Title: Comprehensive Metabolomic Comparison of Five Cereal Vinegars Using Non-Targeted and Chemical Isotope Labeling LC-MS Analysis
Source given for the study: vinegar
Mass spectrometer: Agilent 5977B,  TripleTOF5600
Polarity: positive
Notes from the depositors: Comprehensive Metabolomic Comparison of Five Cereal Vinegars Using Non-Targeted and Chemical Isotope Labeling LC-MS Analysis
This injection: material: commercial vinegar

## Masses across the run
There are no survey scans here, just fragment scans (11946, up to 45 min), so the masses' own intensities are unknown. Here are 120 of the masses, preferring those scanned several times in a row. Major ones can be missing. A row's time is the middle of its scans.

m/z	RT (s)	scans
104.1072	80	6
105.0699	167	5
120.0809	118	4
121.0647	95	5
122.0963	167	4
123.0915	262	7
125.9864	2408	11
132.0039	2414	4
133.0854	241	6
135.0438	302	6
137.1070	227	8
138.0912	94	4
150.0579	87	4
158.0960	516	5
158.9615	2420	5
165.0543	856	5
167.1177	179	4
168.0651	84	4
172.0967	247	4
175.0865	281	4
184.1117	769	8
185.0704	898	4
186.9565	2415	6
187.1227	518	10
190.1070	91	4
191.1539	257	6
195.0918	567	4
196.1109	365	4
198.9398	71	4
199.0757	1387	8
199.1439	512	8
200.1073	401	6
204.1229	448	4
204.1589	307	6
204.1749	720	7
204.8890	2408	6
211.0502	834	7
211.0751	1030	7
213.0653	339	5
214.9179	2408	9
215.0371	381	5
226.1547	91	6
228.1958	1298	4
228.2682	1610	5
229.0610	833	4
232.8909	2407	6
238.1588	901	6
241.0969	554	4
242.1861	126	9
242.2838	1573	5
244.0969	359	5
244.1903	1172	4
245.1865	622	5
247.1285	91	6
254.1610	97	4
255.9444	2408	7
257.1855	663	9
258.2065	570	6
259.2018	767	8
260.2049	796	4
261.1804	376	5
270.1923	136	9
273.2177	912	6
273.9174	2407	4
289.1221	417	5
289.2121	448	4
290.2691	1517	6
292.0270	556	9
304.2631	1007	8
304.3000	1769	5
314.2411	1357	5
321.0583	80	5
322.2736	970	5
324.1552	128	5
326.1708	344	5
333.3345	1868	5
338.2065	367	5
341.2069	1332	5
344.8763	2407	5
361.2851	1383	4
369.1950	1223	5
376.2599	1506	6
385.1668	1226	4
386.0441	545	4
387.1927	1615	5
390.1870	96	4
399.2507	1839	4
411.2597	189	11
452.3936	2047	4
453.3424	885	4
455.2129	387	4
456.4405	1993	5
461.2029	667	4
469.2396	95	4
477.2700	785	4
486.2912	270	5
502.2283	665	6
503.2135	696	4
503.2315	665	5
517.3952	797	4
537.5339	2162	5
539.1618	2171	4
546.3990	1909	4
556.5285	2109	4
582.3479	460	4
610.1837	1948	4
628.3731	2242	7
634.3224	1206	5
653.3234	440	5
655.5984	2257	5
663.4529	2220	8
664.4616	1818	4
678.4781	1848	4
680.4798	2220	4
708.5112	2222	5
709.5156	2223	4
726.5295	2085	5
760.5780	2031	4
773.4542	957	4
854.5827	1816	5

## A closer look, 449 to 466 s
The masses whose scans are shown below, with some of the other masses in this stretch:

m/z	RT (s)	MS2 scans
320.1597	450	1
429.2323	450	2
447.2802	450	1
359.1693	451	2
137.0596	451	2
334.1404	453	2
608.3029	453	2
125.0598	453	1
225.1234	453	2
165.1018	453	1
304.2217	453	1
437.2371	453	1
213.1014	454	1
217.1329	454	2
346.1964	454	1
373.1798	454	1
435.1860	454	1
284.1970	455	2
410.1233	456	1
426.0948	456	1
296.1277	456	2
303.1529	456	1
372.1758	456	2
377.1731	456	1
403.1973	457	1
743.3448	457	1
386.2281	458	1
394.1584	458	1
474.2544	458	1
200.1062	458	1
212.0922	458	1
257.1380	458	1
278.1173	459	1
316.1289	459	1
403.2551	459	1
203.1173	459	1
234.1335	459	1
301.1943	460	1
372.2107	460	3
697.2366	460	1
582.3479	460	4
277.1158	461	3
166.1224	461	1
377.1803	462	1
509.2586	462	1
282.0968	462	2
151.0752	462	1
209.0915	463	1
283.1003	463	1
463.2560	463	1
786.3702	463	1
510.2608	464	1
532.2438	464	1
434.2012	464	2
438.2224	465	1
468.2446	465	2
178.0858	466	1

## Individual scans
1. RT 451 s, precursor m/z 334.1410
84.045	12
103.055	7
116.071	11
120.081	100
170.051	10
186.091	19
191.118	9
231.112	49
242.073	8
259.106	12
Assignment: Composition C16H20N3O5+; not identified further.

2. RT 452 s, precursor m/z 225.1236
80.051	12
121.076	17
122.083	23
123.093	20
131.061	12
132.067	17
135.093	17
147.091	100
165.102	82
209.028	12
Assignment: C11H17N2O3+; most likely C11H16N2O3 as [M+H]+. No structure assigned. Likely class: Diazines.

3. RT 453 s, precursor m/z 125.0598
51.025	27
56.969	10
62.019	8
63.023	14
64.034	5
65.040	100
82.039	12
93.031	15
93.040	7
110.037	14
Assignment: C7H9O2+; most likely C7H8O2 as [M+H]+. No structure assigned. A better scan would help confirm this.
Possible structures for C7H8O2 [M+H]+ (probability):
4-Methoxyphenol, COc1ccc(O)cc1 0.08
methyl 3-methylidenecyclobutene-1-carboxylate, C=C1C=C(C(=O)OC)C1 0.03
something else 0.89

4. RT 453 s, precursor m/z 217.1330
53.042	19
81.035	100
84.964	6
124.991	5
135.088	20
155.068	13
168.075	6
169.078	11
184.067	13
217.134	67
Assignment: Ion formula probably C13H17N2O+. A better scan would help confirm this. Much of the strong signal is not assigned to this ion.

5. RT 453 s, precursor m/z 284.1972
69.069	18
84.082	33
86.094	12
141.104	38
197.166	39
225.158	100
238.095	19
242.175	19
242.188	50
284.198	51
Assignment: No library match. No formula scored well. Neutral losses: C2H2O to 242.188. Low-mass fragments fit 84.082 C5H10N+.

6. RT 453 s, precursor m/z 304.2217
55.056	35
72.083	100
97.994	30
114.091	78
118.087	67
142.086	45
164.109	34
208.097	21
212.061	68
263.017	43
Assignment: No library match. No formula scored well. Low-mass fragments fit 118.087 C5H12NO2+.

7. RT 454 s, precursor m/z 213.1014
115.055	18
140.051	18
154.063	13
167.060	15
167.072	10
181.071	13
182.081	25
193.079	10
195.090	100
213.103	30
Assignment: Composition C13H13N2O+; not identified further. A better scan would help confirm this.

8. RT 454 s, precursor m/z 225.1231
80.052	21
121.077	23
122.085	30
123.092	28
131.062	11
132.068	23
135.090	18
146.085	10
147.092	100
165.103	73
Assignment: C11H17N2O3+; most likely C11H16N2O3 as [M+H]+. No structure assigned.

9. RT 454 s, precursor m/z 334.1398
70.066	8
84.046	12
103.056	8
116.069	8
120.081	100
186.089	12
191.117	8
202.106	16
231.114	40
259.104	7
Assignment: Composition C16H20N3O5+; not identified further.

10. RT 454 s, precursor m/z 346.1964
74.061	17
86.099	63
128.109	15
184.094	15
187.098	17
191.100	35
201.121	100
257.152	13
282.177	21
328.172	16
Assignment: Composition C15H28N3O6+; not identified further. A better scan would help confirm this.

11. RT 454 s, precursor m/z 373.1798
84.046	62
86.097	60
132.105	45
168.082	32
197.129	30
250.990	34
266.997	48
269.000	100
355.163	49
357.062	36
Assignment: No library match. No formula scored well. Low-mass fragments fit 86.097 C5H12N+.

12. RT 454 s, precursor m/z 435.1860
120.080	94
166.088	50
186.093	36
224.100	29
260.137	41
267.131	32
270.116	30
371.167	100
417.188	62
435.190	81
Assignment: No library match. No formula scored well. Low-mass fragments fit 166.088 C9H12NO2+.

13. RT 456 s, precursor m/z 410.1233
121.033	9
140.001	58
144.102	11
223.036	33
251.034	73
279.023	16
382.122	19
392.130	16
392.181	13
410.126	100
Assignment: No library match. No formula scored well.

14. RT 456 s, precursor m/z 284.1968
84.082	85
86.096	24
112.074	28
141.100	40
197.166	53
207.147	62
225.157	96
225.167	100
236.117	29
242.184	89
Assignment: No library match. No formula scored well. Low-mass fragments fit 86.096 C5H12N+, 84.082 C5H10N+.

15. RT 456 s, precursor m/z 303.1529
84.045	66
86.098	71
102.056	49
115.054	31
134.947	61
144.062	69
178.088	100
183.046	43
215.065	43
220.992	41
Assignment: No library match. No formula scored well. Low-mass fragments fit 115.054 C9H7+, 102.056 C4H8NO2+, 84.045 C4H6NO+.

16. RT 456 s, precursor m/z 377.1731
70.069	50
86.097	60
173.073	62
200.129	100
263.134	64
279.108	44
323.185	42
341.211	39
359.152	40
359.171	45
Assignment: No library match. No formula scored well. Low-mass fragments fit 86.097 C5H12N+.

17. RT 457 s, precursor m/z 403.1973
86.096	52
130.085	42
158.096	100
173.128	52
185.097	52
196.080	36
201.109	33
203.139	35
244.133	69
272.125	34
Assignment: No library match. No formula scored well. Low-mass fragments fit 158.096 C11H12N+, 86.096 C5H12N+.

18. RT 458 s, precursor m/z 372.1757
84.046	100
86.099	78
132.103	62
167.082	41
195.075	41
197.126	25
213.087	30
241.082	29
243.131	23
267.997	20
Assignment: Composition C16H26N3O7+; not identified further. A better scan would help confirm this.

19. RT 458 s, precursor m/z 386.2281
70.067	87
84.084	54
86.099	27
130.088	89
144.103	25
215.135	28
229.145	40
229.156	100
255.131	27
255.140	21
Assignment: C18H32N3O6+; most likely C18H31N3O6 as [M+H]+. No structure assigned. A better scan would help confirm this.

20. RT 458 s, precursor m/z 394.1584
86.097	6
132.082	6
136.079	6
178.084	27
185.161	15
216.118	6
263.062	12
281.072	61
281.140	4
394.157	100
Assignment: Ion formula probably C16H25N3NaO7+. This ion alone may not settle the call.

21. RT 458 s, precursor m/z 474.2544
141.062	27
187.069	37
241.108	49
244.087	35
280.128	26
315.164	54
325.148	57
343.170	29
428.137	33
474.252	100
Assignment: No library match. No formula scored well.

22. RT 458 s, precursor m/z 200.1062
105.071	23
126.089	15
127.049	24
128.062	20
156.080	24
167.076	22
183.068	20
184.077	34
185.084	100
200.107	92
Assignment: C13H14NO+; most likely C13H13NO as [M+H]+. No structure assigned.

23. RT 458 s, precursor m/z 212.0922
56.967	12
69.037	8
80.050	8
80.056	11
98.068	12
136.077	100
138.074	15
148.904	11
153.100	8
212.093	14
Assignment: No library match. Candidate ion formulas, none certain: C10H14NO4+ 0.27. Low-mass fragments fit 136.077 C8H10NO+, 80.050 C5H6N+.

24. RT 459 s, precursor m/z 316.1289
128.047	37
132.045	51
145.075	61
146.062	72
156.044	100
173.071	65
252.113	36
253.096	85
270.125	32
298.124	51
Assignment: C16H18N3O4+; most likely C16H17N3O4 as [M+H]+. No structure assigned.

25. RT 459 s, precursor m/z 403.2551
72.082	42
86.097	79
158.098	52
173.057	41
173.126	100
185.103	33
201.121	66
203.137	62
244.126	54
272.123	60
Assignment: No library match. No formula scored well. Low-mass fragments fit 86.097 C5H12N+, 72.082 C4H10N+.

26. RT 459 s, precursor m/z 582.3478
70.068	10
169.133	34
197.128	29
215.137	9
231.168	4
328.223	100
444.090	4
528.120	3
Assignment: C28H48N5O8+; most likely C28H47N5O8 as [M+H]+. No structure assigned.

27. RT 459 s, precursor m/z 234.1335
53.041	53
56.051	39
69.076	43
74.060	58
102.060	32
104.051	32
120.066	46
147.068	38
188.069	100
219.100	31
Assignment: Ion formula probably C10H20NO5+. This spectrum alone may not be enough to confirm it.

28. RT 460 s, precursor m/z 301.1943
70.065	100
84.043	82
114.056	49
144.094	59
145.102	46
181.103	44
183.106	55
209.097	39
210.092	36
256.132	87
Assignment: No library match. No formula scored well. Low-mass fragments fit 145.102 C11H13+, 70.065 C4H8N+.

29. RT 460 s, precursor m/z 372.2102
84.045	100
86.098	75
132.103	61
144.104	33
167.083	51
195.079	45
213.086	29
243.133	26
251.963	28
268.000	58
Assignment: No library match. No formula scored well. Low-mass fragments fit 132.103 C6H14NO2+, 84.045 C4H6NO+.

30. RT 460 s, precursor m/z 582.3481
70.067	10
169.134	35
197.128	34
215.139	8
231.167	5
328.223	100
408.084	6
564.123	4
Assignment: C28H48N5O8+; most likely C28H47N5O8 as [M+H]+. No structure assigned.

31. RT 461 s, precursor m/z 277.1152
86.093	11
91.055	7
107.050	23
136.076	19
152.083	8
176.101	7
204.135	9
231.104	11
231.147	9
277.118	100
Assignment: Ion formula probably C12H18N2NaO4+. A better scan would help confirm this.

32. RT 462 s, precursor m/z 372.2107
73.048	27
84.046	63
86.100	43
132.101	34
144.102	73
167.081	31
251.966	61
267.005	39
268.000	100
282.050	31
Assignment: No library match. No formula scored well.

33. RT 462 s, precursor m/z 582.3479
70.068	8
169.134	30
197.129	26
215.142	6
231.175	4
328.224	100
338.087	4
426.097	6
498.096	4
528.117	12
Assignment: C28H48N5O8+; most likely C28H47N5O8 as [M+H]+. No structure assigned.

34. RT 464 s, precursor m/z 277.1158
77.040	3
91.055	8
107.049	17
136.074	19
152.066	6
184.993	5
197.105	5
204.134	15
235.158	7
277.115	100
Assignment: Ion formula probably C12H18N2NaO4+.
Possible structures for C12H18N2O4 [M+Na]+ (probability):
Midodrine, COc1ccc(OC)c(C(O)CNC(=O)CN)c1 0.11
something else 0.89

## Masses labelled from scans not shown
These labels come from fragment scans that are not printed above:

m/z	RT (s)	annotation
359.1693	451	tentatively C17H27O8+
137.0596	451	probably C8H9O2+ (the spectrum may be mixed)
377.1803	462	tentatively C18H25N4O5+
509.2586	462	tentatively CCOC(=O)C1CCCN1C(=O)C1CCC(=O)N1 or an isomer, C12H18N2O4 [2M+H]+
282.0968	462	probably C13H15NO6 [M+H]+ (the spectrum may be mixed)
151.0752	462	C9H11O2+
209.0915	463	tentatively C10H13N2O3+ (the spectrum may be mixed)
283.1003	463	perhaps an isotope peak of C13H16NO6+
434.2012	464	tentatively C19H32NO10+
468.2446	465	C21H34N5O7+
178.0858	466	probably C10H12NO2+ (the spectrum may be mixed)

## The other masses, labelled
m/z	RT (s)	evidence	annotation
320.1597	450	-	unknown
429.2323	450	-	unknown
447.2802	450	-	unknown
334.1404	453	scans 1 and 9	C16H20N3O5+
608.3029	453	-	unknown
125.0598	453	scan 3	probably C7H8O2 [M+H]+
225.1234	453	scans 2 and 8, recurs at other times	probably C11H16N2O3 [M+H]+ (perhaps background, or a peak's tail)
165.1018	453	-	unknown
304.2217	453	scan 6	unknown
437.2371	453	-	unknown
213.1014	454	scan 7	probably C13H13N2O+
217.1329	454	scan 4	tentatively C13H17N2O+ (the spectrum may be mixed)
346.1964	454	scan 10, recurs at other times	probably C15H28N3O6+ (perhaps background, or a peak's tail)
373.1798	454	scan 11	unknown
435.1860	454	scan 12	unknown
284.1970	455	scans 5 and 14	unknown
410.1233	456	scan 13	unknown
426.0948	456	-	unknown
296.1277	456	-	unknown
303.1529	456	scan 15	unknown
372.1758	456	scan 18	probably C16H26N3O7+
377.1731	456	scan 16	unknown
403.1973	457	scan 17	unknown
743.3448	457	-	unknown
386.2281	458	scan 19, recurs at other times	probably C18H31N3O6 [M+H]+ (perhaps background, or a peak's tail)
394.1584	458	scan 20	tentatively C16H25N3NaO7+
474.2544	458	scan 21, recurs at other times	unknown (perhaps background, or a peak's tail)
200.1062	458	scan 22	probably C13H13NO [M+H]+
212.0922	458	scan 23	unknown
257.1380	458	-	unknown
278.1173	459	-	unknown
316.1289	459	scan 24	probably C16H17N3O4 [M+H]+
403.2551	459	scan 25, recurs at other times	unknown (perhaps background, or a peak's tail)
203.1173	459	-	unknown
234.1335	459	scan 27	tentatively C10H20NO5+
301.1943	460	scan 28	unknown
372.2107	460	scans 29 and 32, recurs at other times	unknown (perhaps background, or a peak's tail)
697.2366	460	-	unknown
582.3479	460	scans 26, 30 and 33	probably C28H47N5O8 [M+H]+
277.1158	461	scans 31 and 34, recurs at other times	tentatively C12H18N2NaO4+ (perhaps background, or a peak's tail)
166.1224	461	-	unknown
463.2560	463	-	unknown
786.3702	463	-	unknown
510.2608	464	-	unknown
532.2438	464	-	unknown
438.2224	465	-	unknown